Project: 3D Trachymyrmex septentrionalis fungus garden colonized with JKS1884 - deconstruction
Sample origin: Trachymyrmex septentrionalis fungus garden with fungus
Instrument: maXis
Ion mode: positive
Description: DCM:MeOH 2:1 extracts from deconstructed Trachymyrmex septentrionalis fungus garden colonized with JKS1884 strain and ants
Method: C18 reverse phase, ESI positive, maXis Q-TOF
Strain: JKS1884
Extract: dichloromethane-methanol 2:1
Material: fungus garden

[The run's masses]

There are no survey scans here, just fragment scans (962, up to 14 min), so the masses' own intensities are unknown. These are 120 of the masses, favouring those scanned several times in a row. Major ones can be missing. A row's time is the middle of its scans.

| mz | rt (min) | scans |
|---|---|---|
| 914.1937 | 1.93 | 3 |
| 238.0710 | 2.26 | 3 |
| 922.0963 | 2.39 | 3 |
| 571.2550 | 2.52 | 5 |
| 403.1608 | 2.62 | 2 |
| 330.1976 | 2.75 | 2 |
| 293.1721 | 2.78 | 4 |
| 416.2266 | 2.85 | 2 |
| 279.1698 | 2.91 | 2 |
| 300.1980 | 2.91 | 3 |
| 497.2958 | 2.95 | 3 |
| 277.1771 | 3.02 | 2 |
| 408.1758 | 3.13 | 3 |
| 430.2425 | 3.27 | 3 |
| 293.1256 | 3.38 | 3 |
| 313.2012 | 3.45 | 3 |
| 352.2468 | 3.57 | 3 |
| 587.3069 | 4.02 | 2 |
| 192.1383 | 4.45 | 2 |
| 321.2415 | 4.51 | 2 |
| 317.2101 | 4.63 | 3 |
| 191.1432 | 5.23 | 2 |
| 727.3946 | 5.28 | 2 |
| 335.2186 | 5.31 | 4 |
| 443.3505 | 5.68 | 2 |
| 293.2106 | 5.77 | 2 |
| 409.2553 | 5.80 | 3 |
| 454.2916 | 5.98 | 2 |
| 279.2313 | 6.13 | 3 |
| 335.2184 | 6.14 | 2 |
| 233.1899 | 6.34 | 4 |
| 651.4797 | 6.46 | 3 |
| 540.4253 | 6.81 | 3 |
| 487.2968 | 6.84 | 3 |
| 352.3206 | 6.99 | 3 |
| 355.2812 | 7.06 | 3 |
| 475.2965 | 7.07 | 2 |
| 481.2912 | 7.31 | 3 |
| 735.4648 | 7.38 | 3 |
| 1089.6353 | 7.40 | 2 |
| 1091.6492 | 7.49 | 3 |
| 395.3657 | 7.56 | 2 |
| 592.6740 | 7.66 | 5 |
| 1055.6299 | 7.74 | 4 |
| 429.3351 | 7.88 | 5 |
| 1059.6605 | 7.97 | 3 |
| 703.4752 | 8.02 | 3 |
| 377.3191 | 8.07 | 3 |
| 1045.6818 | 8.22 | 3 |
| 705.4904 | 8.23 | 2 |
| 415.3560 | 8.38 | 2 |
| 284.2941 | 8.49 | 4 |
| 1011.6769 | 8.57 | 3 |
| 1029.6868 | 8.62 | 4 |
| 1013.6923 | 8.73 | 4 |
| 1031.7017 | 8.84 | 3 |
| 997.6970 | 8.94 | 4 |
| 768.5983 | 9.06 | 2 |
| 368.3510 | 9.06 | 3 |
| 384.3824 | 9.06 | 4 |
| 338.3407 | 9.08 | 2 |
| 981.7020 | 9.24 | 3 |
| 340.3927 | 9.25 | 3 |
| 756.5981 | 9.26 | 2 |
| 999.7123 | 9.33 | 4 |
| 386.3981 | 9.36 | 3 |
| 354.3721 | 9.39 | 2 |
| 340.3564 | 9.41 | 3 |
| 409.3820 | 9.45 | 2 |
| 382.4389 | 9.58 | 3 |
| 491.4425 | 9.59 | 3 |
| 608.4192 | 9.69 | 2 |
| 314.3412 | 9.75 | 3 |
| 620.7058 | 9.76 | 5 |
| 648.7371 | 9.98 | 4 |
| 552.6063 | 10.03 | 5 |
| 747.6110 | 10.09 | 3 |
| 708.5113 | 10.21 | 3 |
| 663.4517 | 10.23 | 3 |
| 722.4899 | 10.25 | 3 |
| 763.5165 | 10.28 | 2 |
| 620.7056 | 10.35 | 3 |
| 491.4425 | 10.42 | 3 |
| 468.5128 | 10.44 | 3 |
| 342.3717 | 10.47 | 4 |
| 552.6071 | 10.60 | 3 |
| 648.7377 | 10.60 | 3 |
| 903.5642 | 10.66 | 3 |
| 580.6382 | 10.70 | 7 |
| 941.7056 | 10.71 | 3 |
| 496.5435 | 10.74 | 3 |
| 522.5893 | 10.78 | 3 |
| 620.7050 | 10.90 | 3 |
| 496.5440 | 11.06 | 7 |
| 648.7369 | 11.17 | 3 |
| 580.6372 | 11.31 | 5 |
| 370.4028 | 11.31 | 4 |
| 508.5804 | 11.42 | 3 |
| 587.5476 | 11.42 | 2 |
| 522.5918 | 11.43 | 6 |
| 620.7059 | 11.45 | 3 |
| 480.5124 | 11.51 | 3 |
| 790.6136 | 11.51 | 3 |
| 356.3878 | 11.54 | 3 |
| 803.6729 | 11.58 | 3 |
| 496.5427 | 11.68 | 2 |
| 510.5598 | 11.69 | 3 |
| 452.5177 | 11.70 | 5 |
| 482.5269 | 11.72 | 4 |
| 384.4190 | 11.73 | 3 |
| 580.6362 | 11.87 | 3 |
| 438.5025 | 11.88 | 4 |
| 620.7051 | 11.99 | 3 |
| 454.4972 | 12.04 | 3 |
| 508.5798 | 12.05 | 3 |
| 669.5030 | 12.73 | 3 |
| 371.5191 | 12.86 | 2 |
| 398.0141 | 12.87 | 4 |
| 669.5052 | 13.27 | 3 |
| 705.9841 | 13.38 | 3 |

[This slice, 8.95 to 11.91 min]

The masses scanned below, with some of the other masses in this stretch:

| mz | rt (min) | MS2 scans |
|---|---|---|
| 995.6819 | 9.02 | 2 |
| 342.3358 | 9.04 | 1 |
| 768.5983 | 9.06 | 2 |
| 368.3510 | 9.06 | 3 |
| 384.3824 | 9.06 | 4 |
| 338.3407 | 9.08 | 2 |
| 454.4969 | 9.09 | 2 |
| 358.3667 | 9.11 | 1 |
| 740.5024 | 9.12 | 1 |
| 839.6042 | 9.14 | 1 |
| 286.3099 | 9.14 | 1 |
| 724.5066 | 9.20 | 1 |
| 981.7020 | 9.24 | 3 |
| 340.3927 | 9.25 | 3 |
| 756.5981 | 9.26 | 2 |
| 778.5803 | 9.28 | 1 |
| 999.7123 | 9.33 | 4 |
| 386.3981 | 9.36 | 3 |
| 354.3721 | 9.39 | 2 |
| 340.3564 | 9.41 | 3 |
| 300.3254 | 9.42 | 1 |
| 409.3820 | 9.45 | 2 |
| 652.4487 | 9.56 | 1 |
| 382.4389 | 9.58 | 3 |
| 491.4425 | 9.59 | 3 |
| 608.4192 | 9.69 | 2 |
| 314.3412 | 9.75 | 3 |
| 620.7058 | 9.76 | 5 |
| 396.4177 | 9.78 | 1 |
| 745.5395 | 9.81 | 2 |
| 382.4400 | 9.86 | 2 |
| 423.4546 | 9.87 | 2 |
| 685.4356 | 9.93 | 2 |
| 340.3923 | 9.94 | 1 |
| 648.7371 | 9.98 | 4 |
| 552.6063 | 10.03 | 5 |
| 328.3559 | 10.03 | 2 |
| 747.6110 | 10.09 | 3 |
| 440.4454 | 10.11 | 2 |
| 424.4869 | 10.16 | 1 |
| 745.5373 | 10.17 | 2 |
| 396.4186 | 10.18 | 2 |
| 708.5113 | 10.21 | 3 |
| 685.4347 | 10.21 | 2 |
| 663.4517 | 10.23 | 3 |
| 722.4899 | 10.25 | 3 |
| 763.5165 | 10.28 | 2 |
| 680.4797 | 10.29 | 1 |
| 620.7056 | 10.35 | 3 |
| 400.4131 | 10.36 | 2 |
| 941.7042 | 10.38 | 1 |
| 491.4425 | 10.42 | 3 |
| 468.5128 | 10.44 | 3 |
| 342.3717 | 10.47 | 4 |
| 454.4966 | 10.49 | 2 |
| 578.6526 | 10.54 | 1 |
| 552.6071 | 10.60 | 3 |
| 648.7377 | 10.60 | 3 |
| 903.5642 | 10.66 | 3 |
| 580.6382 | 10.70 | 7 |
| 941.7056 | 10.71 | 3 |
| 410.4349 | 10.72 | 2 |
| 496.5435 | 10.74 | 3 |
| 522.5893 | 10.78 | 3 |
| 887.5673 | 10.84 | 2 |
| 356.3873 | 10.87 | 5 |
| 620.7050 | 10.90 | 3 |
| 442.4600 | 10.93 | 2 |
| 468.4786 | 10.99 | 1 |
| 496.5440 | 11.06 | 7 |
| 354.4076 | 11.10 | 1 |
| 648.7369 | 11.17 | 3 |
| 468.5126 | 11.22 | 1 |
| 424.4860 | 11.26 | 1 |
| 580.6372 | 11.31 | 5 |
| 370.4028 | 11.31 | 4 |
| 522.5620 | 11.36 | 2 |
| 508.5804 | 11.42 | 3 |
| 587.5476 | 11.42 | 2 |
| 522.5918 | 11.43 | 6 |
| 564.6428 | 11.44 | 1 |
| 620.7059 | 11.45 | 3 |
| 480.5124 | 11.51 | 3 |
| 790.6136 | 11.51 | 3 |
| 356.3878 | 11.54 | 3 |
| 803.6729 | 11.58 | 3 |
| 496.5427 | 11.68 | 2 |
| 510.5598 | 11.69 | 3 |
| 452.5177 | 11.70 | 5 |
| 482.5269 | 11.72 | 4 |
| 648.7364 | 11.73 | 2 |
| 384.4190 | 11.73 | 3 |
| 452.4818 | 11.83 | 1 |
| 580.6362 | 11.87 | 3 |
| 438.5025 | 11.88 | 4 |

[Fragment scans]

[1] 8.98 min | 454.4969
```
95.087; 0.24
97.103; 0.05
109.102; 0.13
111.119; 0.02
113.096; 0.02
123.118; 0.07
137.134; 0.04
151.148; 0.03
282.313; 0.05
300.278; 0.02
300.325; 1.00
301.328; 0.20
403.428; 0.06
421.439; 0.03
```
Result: Ion formula probably C30H64NO+.

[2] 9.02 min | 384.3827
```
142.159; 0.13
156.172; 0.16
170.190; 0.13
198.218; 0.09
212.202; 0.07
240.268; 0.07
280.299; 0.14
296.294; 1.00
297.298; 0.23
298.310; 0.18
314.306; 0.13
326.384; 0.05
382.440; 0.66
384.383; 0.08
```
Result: Composition C24H50NO2+; not identified further. A better scan would help confirm this.

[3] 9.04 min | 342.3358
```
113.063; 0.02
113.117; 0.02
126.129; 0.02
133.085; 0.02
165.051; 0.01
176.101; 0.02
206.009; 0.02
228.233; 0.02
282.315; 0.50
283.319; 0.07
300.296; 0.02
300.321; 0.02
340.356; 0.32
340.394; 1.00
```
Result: C21H44NO2+; most likely C21H43NO2 as [M+H]+. No structure assigned. Some main peaks are unassigned, so the spectrum may be mixed.

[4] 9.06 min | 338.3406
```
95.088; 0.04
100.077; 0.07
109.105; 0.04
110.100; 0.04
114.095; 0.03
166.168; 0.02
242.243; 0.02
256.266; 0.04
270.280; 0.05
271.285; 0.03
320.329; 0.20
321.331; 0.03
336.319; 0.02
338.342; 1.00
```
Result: Ion formula probably C22H44NO+. A better scan would help confirm this.

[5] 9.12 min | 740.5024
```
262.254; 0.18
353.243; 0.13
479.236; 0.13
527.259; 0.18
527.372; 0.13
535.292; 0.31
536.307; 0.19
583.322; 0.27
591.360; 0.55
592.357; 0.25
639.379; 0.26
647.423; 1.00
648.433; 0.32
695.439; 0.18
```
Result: Unassigned.

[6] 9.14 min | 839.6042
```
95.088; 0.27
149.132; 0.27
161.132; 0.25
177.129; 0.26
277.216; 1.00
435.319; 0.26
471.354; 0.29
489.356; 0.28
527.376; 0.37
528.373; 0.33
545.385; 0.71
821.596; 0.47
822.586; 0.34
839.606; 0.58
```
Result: Neutral losses: H2O to 821.596. By mass alone: 161.132 C12H17+.

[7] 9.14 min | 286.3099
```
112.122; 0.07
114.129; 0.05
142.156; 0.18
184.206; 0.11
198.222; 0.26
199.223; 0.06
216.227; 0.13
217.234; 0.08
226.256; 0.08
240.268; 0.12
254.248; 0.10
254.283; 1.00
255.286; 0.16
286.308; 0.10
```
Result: Ion formula probably C18H40NO+. A better scan would help confirm this.

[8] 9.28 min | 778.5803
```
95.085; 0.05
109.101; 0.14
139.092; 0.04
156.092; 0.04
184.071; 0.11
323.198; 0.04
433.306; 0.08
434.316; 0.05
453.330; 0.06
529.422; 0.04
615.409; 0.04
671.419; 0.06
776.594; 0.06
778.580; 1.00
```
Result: By mass alone: 109.101 C8H13+.

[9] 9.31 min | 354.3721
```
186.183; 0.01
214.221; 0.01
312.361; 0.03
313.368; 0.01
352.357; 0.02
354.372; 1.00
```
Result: Ion formula probably C23H48NO+.

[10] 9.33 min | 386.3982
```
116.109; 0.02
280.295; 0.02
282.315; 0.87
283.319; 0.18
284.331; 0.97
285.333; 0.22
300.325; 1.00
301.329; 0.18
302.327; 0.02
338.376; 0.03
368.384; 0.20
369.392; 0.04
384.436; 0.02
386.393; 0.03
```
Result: C24H52NO2+; most likely C24H51NO2 as [M+H]+. No structure assigned.
Peaks:
m/z 284.331 C19H42N+
m/z 300.325 C19H42NO+

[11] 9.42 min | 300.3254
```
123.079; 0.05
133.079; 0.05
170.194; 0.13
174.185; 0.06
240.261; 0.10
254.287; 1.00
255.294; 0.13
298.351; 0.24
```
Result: Ion formula probably C19H42NO+. May be an in-source fragment. Some main peaks are unassigned, so the spectrum may be mixed.

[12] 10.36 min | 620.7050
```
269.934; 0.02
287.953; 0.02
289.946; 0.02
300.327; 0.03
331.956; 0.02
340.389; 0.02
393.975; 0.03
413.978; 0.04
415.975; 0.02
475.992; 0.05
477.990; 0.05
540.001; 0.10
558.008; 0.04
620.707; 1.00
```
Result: Reads as inorganic or metal-containing ion.

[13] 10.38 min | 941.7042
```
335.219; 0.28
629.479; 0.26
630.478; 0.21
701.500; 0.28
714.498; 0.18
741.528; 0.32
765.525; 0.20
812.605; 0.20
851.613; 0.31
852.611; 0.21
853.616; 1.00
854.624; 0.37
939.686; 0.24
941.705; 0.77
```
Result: Ion formula probably C55H98NaO10+. The call may need more than this one scan.
Peaks:
m/z 335.219 C18H32NaO4+
m/z 629.479 C39H65O6+
m/z 701.500 C42H69O8+
m/z 741.528 C43H74NaO8+
m/z 853.616 C50H86NaO9+
m/z 854.624 C50H87NaO9+•
m/z 941.705 precursor

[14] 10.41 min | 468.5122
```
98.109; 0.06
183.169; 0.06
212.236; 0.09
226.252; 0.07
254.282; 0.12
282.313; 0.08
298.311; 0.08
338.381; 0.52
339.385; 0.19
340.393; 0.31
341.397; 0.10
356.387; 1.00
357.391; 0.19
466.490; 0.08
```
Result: Ion formula probably C31H66NO+.

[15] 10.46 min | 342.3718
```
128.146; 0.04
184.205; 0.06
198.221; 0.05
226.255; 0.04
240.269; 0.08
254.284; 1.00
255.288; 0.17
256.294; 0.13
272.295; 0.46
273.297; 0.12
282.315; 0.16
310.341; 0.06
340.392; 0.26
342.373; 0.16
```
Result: Candidate ion formulas, none certain: C22H48NO+, score 0.56. The first would be C22H47NO as [M+H]+. If C22H48NO+: assigned ions: 282.315 C19H40N+, 272.295 C17H38NO+, 254.284 C17H36N+, 240.269 C16H34N+, 198.221 C13H28N+.

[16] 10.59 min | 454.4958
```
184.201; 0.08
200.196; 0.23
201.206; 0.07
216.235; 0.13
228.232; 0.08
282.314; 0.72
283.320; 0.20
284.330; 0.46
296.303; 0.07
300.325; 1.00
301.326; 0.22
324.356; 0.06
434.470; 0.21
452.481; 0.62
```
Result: Ion formula probably C30H64NO+. A better scan would help confirm this.

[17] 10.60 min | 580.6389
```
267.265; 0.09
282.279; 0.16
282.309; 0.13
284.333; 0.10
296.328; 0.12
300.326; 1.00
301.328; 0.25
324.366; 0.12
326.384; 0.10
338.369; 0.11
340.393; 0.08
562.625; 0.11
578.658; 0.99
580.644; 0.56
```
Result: Composition C39H82NO+; not identified further. A better scan would help confirm this.

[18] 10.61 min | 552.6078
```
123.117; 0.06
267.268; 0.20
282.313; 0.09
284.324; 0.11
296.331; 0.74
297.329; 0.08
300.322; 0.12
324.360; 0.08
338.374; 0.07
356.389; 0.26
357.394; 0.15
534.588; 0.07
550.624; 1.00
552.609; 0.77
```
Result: Ion formula probably C37H78NO+.

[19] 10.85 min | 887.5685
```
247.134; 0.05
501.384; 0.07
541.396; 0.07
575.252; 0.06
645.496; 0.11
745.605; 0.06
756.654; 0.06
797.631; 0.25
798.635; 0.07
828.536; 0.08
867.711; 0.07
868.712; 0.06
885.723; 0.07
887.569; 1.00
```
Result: Ion formula probably C55H75N4O6+. A better scan would help confirm this.

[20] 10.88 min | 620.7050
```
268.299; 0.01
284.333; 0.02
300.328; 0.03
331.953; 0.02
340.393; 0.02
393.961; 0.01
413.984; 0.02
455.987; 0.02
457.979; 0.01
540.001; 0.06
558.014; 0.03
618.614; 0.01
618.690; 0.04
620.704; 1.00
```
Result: Reads as inorganic or metal-containing ion. A better scan would help confirm this.

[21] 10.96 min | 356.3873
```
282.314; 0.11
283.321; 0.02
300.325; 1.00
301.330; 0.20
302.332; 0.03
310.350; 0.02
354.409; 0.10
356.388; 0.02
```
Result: Ion formula probably C23H50NO+. May be an in-source fragment.
Peaks:
m/z 300.325 C19H42NO+
m/z 356.388 precursor

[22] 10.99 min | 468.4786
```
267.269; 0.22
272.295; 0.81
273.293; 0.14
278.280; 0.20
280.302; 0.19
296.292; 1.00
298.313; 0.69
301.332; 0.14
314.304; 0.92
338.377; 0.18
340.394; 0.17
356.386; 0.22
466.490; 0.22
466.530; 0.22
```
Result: Ion formula probably C30H62NO2+. A better scan would help confirm this.

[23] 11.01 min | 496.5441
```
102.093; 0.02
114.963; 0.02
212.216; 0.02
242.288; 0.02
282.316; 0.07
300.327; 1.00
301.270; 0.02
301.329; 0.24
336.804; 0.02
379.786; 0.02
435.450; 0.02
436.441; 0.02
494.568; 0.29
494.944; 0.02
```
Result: Ion formula probably C33H70NO+. The call may need more than this one scan.
Peaks:
m/z 282.316 C19H40N+
m/z 300.327 C19H42NO+

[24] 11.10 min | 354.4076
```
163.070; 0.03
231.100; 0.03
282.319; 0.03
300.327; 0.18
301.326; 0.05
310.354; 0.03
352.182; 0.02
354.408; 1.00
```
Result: Ion formula probably C24H52N+. A better scan would help confirm this.

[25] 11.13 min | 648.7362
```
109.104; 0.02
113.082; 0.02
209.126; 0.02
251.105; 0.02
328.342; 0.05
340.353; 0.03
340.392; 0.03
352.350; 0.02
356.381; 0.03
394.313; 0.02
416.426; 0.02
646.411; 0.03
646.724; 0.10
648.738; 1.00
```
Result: Ion formula probably C45H94N+.

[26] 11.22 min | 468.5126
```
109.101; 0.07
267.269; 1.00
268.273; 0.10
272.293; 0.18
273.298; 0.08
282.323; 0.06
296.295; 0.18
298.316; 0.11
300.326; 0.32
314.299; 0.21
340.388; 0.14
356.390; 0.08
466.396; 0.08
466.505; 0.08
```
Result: Ion formula probably C31H66NO+. A better scan would help confirm this. Some main peaks are unassigned, so the spectrum may be mixed.

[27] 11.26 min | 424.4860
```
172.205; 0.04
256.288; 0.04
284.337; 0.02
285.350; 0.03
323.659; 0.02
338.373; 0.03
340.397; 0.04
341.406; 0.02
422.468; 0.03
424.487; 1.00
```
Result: Ion formula probably C29H62N+. A better scan would help confirm this.

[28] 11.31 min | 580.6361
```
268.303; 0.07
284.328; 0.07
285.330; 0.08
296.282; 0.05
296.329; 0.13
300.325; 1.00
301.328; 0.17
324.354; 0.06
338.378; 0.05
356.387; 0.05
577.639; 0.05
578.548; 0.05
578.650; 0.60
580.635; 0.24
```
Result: Ion formula probably C39H82NO+. A better scan would help confirm this.

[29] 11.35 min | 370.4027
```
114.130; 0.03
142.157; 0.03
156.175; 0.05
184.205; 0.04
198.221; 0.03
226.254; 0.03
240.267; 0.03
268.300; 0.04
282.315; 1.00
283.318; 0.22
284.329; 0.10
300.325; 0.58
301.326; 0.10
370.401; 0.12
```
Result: Ion formula probably C24H52NO+. A better scan would help confirm this.

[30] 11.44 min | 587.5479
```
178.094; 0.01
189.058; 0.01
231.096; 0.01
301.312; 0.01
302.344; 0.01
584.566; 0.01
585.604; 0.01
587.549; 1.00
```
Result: Composition C36H72N2NaO2+; not identified further. This ion alone may not settle the call.

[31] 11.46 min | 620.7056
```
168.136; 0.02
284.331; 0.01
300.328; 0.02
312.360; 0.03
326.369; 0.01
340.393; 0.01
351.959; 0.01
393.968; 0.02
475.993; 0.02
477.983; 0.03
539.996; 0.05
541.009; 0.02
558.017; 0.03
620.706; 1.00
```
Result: Reads as inorganic or metal-containing ion. A better scan would help confirm this.

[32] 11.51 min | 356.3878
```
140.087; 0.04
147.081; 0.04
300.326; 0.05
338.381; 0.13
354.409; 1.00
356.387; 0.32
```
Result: Ion formula probably C23H50NO+. Some main peaks are unassigned, so the spectrum may be mixed.

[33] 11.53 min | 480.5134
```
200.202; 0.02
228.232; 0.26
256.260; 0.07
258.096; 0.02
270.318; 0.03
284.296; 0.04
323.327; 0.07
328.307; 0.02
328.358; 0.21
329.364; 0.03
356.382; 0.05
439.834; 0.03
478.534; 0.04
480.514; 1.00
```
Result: C32H66NO+; most likely C32H65NO as [M+H]+. No structure assigned.
Candidates for C32H65NO [M+H]+, with the chance of each:
N-octadecyltetradecanamide, CCCCCCCCCCCCCCCCCCNC(=O)CCCCCCCCCCCCC: 0.38
N-hexadecylhexadecanamide, CCCCCCCCCCCCCCCCNC(=O)CCCCCCCCCCCCCCC: 0.08
something else: 0.54
Peaks:
m/z 200.202 C12H26NO+
m/z 228.232 C14H30NO+
m/z 284.296 C18H38NO+
m/z 328.358 C21H46NO+
m/z 480.514 precursor

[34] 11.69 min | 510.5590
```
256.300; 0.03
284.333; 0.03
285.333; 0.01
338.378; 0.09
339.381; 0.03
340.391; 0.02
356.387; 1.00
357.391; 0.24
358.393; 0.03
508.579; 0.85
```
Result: Ion formula probably C34H72NO+. A better scan would help confirm this.

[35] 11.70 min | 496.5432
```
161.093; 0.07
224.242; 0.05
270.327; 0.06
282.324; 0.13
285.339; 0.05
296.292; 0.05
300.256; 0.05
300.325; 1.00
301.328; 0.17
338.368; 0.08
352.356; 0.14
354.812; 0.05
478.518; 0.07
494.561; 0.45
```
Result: Composition C33H70NO+; not identified further. A better scan would help confirm this.

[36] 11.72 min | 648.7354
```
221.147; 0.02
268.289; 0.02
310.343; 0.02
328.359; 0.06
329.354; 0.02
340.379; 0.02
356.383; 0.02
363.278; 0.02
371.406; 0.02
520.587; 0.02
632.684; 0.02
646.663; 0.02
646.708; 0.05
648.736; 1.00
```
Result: Ion formula probably C45H94N+. A better scan would help confirm this.

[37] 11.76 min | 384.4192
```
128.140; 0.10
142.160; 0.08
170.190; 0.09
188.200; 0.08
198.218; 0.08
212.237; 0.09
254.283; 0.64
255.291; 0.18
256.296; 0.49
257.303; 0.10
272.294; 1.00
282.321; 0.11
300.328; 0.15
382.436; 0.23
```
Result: Ion formula probably C25H54NO+.

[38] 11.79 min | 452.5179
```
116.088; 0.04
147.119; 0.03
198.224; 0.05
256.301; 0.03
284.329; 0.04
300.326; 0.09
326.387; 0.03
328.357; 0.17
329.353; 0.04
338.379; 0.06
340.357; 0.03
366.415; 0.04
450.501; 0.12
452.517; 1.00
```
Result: Ion formula probably C31H66N+. A better scan would help confirm this.

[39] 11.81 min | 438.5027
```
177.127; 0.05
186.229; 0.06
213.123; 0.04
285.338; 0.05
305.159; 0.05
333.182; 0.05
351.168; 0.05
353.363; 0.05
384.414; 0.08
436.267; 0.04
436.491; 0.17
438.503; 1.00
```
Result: Ion formula probably C30H64N+. A better scan would help confirm this.

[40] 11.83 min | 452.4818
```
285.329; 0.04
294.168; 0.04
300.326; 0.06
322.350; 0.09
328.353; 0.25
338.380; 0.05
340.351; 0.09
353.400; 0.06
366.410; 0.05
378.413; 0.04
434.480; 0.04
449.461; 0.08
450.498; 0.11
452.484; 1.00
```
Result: Ion formula probably C30H62NO+. A better scan would help confirm this.

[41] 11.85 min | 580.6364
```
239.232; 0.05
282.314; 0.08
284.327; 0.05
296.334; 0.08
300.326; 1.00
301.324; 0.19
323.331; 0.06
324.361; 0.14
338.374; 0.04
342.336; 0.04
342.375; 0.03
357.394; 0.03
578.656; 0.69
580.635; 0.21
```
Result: Ion formula probably C39H82NO+. A better scan would help confirm this.

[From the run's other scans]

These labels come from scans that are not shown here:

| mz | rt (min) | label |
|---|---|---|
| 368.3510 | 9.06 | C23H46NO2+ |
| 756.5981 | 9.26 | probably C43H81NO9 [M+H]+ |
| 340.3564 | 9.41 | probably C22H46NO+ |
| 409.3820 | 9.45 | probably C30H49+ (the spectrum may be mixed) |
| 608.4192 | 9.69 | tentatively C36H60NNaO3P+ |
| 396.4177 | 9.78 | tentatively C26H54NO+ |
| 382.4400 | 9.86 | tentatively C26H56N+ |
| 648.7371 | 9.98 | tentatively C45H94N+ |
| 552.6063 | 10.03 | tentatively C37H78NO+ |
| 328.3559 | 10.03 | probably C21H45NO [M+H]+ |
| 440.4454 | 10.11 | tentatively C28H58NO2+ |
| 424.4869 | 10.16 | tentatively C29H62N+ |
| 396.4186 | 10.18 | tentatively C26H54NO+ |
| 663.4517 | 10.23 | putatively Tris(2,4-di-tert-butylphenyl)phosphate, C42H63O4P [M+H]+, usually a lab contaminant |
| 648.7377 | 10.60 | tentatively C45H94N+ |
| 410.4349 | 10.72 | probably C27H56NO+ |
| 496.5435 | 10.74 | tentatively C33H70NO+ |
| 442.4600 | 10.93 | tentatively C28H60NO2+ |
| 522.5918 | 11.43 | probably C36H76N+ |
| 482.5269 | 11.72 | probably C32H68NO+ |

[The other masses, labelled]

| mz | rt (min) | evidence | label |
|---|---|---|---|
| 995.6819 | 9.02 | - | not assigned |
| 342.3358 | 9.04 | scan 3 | probably C21H43NO2 [M+H]+ (the spectrum may be mixed) |
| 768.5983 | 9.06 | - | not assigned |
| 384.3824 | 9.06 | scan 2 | probably C24H50NO2+ |
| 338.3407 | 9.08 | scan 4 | tentatively C22H44NO+ |
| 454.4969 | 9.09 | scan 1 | tentatively C30H64NO+ |
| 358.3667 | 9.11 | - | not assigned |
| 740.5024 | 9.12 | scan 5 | not assigned |
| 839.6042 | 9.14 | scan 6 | not assigned |
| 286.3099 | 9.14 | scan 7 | tentatively C18H40NO+ |
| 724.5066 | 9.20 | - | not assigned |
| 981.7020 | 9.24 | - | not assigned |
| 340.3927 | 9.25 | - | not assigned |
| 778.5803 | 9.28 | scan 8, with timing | probably [M+Na]+ of the molecule that gives 756.5981 (C43H81NO9) |
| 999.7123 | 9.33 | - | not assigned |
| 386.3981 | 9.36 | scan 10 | probably C24H51NO2 [M+H]+ |
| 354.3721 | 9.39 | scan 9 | tentatively C23H48NO+ |
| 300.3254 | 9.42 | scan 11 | tentatively C19H42NO+ (the spectrum may be mixed) |
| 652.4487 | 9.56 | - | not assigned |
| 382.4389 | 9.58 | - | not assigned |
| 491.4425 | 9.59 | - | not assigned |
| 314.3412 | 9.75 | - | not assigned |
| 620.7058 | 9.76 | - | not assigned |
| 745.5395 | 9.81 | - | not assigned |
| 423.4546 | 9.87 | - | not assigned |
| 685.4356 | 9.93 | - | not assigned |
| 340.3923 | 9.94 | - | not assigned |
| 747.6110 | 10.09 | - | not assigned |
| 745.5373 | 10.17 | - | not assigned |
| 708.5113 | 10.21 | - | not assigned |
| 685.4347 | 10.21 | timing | probably [M+Na]+ of the molecule that gives 663.4517 (putatively Tris(2,4-di-tert-butylphenyl)phosphate), usually a lab contaminant |
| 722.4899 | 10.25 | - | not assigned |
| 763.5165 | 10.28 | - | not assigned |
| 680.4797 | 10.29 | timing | probably [M+NH4]+ of the molecule that gives 663.4517 (putatively Tris(2,4-di-tert-butylphenyl)phosphate), usually a lab contaminant |
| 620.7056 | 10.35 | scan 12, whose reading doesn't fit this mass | not assigned |
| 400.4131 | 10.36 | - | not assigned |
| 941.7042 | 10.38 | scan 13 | tentatively C55H98NaO10+ |
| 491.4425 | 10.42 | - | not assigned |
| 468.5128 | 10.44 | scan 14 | tentatively C31H66NO+ |
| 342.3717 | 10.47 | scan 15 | not assigned |
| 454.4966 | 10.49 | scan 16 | tentatively C30H64NO+ |
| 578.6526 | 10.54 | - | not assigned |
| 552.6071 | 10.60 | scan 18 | tentatively C37H78NO+ |
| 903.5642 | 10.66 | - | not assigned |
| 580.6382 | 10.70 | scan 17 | probably C39H82NO+ |
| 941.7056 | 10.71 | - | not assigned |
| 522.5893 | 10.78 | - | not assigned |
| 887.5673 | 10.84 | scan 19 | tentatively C55H75N4O6+ |
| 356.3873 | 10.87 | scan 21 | tentatively C23H50NO+ |
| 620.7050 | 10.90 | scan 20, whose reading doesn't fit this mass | not assigned |
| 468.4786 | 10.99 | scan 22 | tentatively C30H62NO2+ |
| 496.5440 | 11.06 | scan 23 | tentatively C33H70NO+ |
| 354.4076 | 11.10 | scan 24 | tentatively C24H52N+ |
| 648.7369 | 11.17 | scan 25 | tentatively C45H94N+ |
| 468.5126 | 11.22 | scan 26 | tentatively C31H66NO+ (the spectrum may be mixed) |
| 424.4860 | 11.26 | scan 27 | tentatively C29H62N+ |
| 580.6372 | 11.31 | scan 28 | tentatively C39H82NO+ |
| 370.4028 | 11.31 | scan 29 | tentatively C24H52NO+ |
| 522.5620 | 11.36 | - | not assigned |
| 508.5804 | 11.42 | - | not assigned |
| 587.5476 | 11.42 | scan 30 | probably C36H72N2NaO2+ |
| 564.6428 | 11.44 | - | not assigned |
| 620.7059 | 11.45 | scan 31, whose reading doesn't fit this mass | not assigned |
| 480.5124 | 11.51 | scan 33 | probably C32H65NO [M+H]+ |
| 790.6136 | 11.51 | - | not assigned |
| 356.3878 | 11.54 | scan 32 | tentatively C23H50NO+ (the spectrum may be mixed) |
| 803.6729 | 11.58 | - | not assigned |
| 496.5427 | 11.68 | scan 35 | probably C33H70NO+ |
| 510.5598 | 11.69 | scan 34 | tentatively C34H72NO+ |
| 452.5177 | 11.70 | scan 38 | tentatively C31H66N+ |
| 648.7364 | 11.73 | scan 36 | tentatively C45H94N+ |
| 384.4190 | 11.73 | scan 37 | tentatively C25H54NO+ |
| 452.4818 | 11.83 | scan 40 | tentatively C30H62NO+ |
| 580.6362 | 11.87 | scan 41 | tentatively C39H82NO+ |
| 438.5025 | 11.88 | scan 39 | tentatively C30H64N+ |

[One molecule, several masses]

- At 9.26 min, 2 masses probably come from one molecule, C43H81NO9: 756.5981 [M+H]+ and 778.5803 [M+Na]+.
- At 10.23 min, 3 masses probably come from one molecule, putatively Tris(2,4-di-tert-butylphenyl)phosphate (C42H63O4P), usually a lab contaminant: 663.4517 [M+H]+, 685.4347 [M+Na]+ and 680.4797 [M+NH4]+.